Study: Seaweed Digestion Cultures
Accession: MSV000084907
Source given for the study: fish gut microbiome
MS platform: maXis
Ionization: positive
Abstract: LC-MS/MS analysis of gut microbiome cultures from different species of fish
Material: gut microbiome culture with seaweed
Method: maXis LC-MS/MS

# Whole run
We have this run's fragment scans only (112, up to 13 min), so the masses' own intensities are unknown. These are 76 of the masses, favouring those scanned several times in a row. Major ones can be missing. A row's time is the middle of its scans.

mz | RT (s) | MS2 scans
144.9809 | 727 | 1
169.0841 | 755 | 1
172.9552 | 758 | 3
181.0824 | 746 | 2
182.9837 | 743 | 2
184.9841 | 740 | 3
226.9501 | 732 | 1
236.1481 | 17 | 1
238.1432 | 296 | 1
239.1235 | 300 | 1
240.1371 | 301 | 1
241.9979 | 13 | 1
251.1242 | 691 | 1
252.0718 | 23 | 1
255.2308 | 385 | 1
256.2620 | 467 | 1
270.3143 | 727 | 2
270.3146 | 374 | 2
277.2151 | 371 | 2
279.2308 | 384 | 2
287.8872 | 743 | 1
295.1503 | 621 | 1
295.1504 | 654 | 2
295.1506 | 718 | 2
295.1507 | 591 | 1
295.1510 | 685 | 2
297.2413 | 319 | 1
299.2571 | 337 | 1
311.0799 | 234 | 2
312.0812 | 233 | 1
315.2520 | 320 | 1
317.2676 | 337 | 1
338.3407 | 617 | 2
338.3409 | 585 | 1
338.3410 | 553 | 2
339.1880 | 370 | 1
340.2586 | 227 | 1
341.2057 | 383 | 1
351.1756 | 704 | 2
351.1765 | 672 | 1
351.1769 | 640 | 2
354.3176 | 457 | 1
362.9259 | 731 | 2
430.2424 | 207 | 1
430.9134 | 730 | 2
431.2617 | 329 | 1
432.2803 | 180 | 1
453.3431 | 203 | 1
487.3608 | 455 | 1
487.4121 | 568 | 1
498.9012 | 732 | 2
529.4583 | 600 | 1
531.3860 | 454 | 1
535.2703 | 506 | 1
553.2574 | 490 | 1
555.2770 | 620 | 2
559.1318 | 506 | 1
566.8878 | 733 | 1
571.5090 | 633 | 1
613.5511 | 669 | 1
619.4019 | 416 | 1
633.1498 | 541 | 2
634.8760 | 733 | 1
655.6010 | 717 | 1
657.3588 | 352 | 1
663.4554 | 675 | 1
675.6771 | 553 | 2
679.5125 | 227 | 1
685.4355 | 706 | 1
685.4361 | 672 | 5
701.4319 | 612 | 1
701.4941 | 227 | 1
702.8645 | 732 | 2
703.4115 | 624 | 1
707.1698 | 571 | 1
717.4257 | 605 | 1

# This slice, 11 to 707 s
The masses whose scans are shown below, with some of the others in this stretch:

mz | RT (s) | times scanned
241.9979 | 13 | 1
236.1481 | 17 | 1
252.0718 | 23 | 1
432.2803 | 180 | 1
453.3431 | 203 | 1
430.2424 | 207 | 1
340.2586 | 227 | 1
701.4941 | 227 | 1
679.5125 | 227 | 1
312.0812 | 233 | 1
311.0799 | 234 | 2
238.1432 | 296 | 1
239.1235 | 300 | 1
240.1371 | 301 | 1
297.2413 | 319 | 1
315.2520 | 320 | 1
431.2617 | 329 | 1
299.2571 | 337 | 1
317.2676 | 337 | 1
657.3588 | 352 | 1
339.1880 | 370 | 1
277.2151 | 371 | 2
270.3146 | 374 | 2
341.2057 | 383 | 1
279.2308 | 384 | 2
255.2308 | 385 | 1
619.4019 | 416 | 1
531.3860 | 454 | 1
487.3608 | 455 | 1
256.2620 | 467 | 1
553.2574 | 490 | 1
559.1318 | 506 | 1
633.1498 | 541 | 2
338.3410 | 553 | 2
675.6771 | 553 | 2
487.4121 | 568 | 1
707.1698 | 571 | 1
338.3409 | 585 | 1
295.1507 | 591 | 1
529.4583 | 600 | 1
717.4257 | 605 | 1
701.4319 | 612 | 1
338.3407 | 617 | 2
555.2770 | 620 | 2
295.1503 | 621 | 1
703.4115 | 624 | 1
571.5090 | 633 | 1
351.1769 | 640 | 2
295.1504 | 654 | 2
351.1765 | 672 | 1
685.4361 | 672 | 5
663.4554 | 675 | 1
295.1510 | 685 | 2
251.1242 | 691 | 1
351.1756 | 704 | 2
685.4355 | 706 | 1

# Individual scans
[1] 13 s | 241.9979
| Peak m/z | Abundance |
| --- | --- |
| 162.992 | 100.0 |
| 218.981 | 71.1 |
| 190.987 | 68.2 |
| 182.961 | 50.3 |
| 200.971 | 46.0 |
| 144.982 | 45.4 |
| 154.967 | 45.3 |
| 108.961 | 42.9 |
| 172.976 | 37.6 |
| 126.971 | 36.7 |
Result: Likely inorganic or metal-containing ion. (p = 0.80)

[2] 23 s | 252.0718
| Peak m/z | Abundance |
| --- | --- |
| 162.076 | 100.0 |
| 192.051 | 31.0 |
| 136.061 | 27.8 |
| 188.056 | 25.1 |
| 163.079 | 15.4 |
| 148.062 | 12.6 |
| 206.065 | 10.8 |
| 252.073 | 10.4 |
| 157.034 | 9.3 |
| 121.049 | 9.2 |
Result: The ion is C9H10N5O4+.

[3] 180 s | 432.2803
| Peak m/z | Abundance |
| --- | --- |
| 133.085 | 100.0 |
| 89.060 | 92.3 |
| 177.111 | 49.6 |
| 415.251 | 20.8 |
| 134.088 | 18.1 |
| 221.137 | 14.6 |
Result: [M+NH4]+ of C18H38O10, probably Nonaethylene glycol, OCCOCCOCCOCCOCCOCCOCCOCCOCCO. (p = 0.87).
Candidates for C18H38O10 [M+NH4]+, with the chance of each:
Nonaethylene glycol, OCCOCCOCCOCCOCCOCCOCCOCCOCCO, p=0.87
not listed, p=0.13
Fragment ions:
89.060 = C4H9O2+ (piece *CCOCCO)
133.085 = C6H13O3+ (piece *CCOCCOCCO)
177.111 = C8H17O4+ (piece *CCOCCOCCOCCO)
221.137 = C10H21O5+ (piece *CCOCCOCCOCCOCCO)
415.251 = C18H39O10+ loss of NH3

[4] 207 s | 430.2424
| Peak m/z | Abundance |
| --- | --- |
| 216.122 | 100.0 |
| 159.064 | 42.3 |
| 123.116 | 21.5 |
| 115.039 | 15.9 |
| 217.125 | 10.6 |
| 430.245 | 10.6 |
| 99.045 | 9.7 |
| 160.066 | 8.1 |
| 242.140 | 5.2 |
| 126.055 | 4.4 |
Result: [M+H]+ of C21H35NO8, probably COC(=O)CCC(=O)OCCN1C(C)(C)CC(OC(=O)CCC(=O)OC)CC1(C)C. (p = 0.78). Class: Carboxylic acids and derivatives.
Candidates for C21H35NO8 [M+H]+, with the chance of each:
COC(=O)CCC(=O)OCCN1C(C)(C)CC(OC(=O)CCC(=O)OC)CC1(C)C, p=0.78
not listed, p=0.22
Fragment ions:
99.045 = C5H7O2+
115.039 = C5H7O3+ (piece *C(=O)CCC(=O)OC)
123.116 = C9H15+
126.055 = C6H8NO2+
216.122 = C10H18NO4+
242.140 = C12H20NO4+ loss of C9H16O4
430.245 = precursor

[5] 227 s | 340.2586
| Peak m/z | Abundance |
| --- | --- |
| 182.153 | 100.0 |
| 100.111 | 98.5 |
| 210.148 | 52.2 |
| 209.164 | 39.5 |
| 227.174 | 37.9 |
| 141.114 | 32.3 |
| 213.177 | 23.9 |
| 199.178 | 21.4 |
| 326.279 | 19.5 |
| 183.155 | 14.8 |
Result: Tentative composition C18H34N3O3+. (p = 0.61).
Candidates for C18H33N3O3 [M+H]+, with the chance of each:
O=C1CCCCCNC(=O)CCCCC(=O)NCCCCCCN1 (in silico), p=0.23
not listed, p=0.77
Fragment ions:
100.111 = C6H14N+
182.153 = C11H20NO+ loss of C7H14N2O2
209.164 = C12H21N2O+ loss of C6H13NO2
210.148 = C12H20NO2+ loss of C6H14N2O
227.174 = C12H23N2O2+ loss of C6H11NO

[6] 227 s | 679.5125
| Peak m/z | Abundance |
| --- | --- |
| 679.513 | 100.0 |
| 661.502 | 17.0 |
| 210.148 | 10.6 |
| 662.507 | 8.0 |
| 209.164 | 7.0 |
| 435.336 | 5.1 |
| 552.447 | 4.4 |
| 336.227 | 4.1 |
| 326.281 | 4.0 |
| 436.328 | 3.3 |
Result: Tentatively O=C1CCCCC(=O)NCCCCCCNC(=O)CCCCC(=O)NCCCCCCNC(=O)CCCCC(=O)NCCCCCCN1 (C36H66N6O6, [M+H]+). (p = 0.59).
Candidates for C36H66N6O6 [M+H]+, with the chance of each:
O=C1CCCCC(=O)NCCCCCCNC(=O)CCCCC(=O)NCCCCCCNC(=O)CCCCC(=O)NCCCCCCN1, p=0.59
not listed, p=0.41
Fragment ions:
210.148 = C12H20NO2+
326.281 = C18H36N3O2+
435.336 = C24H43N4O3+
436.328 = C23H42N5O3+
552.447 = C30H58N5O4+ loss of C6H9NO2
661.502 = C36H65N6O5+ loss of H2O
679.513 = precursor

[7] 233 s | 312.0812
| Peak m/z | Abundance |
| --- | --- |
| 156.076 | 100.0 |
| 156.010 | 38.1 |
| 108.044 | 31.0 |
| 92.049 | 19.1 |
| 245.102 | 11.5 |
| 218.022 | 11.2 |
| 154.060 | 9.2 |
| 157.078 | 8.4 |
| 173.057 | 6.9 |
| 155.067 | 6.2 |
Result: Tentative composition C12H15N4O4S+. What was isolated is the M+1 isotope of that ion. (p = 0.73)

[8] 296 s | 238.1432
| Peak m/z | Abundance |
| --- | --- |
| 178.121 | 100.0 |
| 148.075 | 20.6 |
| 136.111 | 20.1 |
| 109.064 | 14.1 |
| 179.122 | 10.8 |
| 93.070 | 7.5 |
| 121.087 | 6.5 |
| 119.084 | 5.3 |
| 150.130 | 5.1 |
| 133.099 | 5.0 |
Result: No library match. Formula: undetermined. Losses from the precursor: C2H4O2 to 178.121. Small ions: 93.070 C7H9+.

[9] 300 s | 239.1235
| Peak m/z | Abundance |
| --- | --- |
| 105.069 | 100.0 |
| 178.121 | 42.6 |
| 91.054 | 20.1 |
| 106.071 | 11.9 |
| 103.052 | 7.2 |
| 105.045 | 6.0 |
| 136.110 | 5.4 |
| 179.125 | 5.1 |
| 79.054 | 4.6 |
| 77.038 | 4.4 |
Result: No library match. Tentative formulas, best first: C12H19N2OS+ 0.10.

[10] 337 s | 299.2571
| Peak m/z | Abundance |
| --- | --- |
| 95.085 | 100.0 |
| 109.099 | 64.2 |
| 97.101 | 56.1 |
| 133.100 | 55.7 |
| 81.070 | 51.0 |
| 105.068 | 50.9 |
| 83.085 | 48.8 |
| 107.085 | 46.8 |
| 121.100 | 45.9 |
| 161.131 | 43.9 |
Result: Tentatively the lipid FA 16:1;O ethyl ester (C18H34O3, [M+H]+). (p = 0.56).
Fragment ions:
81.070 = C6H9+
83.085 = C6H11+
95.085 = C7H11+
97.101 = C7H13+
107.085 = C8H11+
121.100 = C9H13+
133.100 = C10H13+
161.131 = C12H17+

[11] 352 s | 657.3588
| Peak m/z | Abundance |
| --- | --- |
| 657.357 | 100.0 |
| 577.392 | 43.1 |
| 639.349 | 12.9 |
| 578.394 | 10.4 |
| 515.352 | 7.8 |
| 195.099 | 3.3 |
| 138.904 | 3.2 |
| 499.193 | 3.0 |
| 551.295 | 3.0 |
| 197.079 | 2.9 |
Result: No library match. Formula: undetermined. Losses from the precursor: H2O to 639.349, HPO3 to 577.392.

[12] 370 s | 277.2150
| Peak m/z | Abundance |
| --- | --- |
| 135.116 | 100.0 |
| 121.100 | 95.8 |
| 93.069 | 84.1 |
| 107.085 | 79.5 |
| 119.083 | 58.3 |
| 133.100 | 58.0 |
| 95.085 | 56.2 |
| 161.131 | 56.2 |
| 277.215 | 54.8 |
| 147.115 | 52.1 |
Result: The ion is C18H29O2+. (p = 1.00).
Fragment ions:
93.069 = C7H9+ loss of C11H20O2
95.085 = C7H11+ loss of C11H18O2
107.085 = C8H11+ loss of C10H18O2
121.100 = C9H13+ loss of C9H16O2
277.215 = precursor

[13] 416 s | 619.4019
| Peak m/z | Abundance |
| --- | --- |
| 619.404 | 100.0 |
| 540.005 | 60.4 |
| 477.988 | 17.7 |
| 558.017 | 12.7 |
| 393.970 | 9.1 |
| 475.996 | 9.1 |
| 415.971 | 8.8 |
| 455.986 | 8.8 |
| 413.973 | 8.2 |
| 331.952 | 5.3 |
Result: Tentative composition C30H60NaO11+.

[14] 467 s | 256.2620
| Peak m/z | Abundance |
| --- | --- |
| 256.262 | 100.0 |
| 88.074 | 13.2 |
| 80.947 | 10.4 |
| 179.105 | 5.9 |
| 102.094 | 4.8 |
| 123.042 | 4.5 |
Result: Tentative composition C16H34NO+.

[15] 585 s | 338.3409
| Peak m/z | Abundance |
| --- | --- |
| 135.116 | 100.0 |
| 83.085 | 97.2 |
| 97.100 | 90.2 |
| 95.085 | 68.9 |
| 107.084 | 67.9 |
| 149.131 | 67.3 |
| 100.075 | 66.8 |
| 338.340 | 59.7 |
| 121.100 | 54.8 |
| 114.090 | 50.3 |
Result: The ion is C22H44NO+. (p = 1.00). Class: Fatty Acyls.
Fragment ions:
83.085 = C6H11+
95.085 = C7H11+
97.100 = C7H13+
100.075 = C5H10NO+
107.084 = C8H11+
121.100 = C9H13+
149.131 = C11H17+
338.340 = precursor

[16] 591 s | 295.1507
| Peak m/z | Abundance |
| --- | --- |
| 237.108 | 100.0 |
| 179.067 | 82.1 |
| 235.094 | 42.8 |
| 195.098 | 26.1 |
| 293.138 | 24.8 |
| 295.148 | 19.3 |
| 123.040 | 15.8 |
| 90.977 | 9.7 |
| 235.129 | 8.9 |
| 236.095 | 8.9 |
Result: Tentative composition C14H24NaO5+. (p = 0.80).
Candidates for C14H24O5 [M+Na]+, with the chance of each:
1,2-bis[(4S)-2,2-dimethyl-1,3-dioxolan-4-yl]but-3-en-2-ol, C=CC(O)(CC1COC(C)(C)O1)C1COC(C)(C)O1, p=0.16
not listed, p=0.84
Fragment ions:
179.067 = C8H12NaO3+ loss of C6H12O2
195.098 = C9H16NaO3+ loss of C5H8O2
235.094 = C11H16NaO4+ loss of C3H8O
235.129 = C12H20NaO3+ loss of C2H4O2

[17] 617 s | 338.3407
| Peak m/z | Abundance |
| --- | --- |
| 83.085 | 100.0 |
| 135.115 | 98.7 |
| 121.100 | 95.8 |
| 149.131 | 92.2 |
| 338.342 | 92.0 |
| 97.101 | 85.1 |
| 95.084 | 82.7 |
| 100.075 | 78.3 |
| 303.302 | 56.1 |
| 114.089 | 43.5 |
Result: Tentative composition C22H44NO+. (p = 0.80).
Fragment ions:
83.085 = C6H11+
95.084 = C7H11+
97.101 = C7H13+
100.075 = C5H10NO+
121.100 = C9H13+
338.342 = precursor

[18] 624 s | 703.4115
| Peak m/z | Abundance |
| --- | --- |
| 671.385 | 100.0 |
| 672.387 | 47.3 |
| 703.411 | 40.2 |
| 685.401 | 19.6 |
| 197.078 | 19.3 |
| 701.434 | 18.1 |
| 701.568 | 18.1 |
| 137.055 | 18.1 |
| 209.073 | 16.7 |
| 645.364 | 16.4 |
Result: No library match. Formula: undetermined. Losses from the precursor: H2O to 685.401, CH4O to 671.385.

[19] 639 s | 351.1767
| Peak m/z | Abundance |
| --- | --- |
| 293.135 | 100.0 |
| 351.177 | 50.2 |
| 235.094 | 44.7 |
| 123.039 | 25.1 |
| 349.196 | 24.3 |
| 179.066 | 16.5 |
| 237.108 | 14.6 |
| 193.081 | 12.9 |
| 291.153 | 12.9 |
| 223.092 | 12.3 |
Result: Ion C17H28NaO6+, likely [M+Na]+ of C17H28O6; structure open. This scan alone may not settle the call. (p = 0.82).
Fragment ions:
223.092 = C10H16NaO4+ loss of C7H12O2
235.094 = C11H16NaO4+ loss of C6H12O2
293.135 = C14H22NaO5+ loss of C3H6O
351.177 = precursor

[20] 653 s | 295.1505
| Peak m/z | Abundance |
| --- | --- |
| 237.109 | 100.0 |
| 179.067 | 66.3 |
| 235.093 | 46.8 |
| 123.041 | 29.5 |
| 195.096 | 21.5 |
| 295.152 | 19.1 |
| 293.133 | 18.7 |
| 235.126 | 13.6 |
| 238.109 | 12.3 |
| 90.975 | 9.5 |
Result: Tentative composition C14H24NaO5+. (p = 0.80).
Candidates for C14H24O5 [M+Na]+, with the chance of each:
1,2-bis[(4S)-2,2-dimethyl-1,3-dioxolan-4-yl]but-3-en-2-ol, C=CC(O)(CC1COC(C)(C)O1)C1COC(C)(C)O1, p=0.16
not listed, p=0.84
Fragment ions:
123.041 = C5H8NaO2+ loss of C9H16O3
179.067 = C8H12NaO3+ loss of C6H12O2
235.093 = C11H16NaO4+ loss of C3H8O
237.109 = C11H18NaO4+ loss of C3H6O
295.152 = precursor

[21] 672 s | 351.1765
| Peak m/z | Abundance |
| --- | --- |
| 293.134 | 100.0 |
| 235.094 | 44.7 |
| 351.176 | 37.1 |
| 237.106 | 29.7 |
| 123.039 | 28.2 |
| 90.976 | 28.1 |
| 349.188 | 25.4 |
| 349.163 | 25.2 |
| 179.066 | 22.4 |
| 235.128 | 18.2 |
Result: Tentative composition C17H28NaO6+. This scan alone may not settle the call.

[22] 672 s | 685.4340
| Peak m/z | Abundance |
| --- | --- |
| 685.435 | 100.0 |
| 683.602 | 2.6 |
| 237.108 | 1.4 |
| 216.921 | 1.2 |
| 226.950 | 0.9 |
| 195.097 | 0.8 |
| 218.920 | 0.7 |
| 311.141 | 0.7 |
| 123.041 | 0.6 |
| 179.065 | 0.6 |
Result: The ion is C42H63NaO4P+. Another ion of the same compound would help confirm this.

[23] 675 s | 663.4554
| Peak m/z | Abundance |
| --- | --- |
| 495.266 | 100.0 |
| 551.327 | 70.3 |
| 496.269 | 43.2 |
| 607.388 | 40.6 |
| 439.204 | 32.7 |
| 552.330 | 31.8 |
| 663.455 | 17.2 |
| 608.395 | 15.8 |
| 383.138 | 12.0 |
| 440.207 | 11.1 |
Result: [M+H]+ of C42H63O4P, probably Tris(2,4-di-tert-butylphenyl)phosphate, CC(C)(C)c1ccc(OP(=O)(Oc2ccc(C(C)(C)C)cc2C(C)(C)C)Oc2ccc(C(C)(C)C)cc2C(C)(C)C)c(C(C)(C)C)c1. (p = 0.81).
Candidates for C42H63O4P [M+H]+, with the chance of each:
Tris(2,4-di-tert-butylphenyl)phosphate, CC(C)(C)c1ccc(OP(=O)(Oc2ccc(C(C)(C)C)cc2C(C)(C)C)Oc2ccc(C(C)(C)C)cc2C(C)(C)C)c(C(C)(C)C)c1, p=0.81
not listed, p=0.19
Fragment ions:
383.138 = C22H24O4P+
439.204 = C26H32O4P+
495.266 = C30H40O4P+ loss of C12H24
551.327 = C34H48O4P+ loss of C8H16
607.388 = C38H56O4P+ loss of C4H8
663.455 = precursor

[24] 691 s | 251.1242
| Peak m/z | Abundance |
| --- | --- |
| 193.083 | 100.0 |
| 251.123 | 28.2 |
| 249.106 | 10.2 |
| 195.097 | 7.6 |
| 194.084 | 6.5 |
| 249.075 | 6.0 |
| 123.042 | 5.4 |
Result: Ion C12H20NaO4+, likely [M+Na]+ of C12H20O4; structure open. (p = 0.72).
Fragment ions:
123.042 = C5H8NaO2+ loss of C7H12O2
193.083 = C9H14NaO3+ loss of C3H6O
251.123 = precursor

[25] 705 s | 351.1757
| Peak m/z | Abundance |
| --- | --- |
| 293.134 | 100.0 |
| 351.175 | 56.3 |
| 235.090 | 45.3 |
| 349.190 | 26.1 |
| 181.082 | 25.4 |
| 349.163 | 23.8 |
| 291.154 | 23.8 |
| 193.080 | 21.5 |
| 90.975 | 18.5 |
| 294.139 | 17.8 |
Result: Tentative composition C17H28NaO6+. This scan alone may not settle the call.

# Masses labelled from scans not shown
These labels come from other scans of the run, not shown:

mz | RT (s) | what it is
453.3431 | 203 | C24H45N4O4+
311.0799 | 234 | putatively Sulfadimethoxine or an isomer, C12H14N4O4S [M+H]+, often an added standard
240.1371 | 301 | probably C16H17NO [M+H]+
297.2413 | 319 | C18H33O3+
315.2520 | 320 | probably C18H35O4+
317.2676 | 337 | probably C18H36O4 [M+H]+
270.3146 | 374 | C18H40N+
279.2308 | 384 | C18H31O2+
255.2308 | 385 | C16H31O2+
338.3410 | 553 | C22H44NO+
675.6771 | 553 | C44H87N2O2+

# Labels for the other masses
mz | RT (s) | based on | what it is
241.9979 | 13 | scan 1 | probably an inorganic or metal-containing ion
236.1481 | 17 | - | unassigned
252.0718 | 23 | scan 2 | probably C9H10N5O4+
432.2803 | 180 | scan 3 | likely Nonaethylene glycol, C18H38O10 [M+NH4]+, usually a lab contaminant
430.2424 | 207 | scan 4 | likely COC(=O)CCC(=O)OCCN1C(C)(C)CC(OC(=O)CCC(=O)OC)CC1(C)C, C21H35NO8 [M+H]+, usually a lab contaminant
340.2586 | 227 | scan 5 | tentatively C18H34N3O3+
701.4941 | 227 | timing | probably [M+Na]+ of the molecule that gives 679.5125 (C36H66N6O6), usually a lab contaminant
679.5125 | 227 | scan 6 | tentatively O=C1CCCCC(=O)NCCCCCCNC(=O)CCCCC(=O)NCCCCCCNC(=O)CCCCC(=O)NCCCCCCN1, C36H66N6O6 [M+H]+, usually a lab contaminant
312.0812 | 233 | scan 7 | perhaps an isotope peak of C12H15N4O4S+
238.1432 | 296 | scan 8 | unassigned
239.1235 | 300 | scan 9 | unassigned
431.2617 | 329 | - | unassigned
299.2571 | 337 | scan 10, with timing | tentatively FA 16:1;O ethyl ester, C18H34O3 [M+H]+, though it may just be [M+H-H2O]+ of the molecule that gives 317.2676 (C18H36O4)
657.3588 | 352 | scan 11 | unassigned
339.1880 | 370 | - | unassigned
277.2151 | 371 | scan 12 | C18H29O2+
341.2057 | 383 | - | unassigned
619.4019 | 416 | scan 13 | tentatively C30H60NaO11+
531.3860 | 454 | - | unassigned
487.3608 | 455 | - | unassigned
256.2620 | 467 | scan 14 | tentatively C16H34NO+
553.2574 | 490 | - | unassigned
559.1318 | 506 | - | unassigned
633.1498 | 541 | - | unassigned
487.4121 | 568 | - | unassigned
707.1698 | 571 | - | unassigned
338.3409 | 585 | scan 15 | C22H44NO+
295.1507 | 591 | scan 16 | tentatively C14H24NaO5+
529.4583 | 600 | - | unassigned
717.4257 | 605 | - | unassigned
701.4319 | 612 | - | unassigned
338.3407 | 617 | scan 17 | tentatively C22H44NO+
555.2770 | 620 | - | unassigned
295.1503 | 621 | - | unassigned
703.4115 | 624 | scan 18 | unassigned
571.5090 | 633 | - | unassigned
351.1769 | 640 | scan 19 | probably C17H28O6 [M+Na]+
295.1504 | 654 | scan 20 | tentatively C14H24NaO5+
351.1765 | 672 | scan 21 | tentatively C17H28NaO6+
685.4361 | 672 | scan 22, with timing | probably [M+Na]+ of the molecule that gives 663.4554 (likely Tris(2,4-di-tert-butylphenyl)phosphate), usually a lab contaminant
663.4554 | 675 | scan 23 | likely Tris(2,4-di-tert-butylphenyl)phosphate, C42H63O4P [M+H]+, usually a lab contaminant
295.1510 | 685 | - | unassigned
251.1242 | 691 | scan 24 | probably C12H20O4 [M+Na]+
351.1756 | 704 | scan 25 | tentatively C17H28NaO6+
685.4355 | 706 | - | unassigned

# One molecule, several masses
- At 227 s, 2 masses probably come from one molecule, tentatively O=C1CCCCC(=O)NCCCCCCNC(=O)CCCCC(=O)NCCCCCCNC(=O)CCCCC(=O)NCCCCCCN1 (C36H66N6O6), usually a lab contaminant: 679.5125 [M+H]+ and 701.4941 [M+Na]+.
- At 675 s, 2 masses probably come from one molecule, likely Tris(2,4-di-tert-butylphenyl)phosphate (C42H63O4P), usually a lab contaminant: 663.4554 [M+H]+ and 685.4361 [M+Na]+.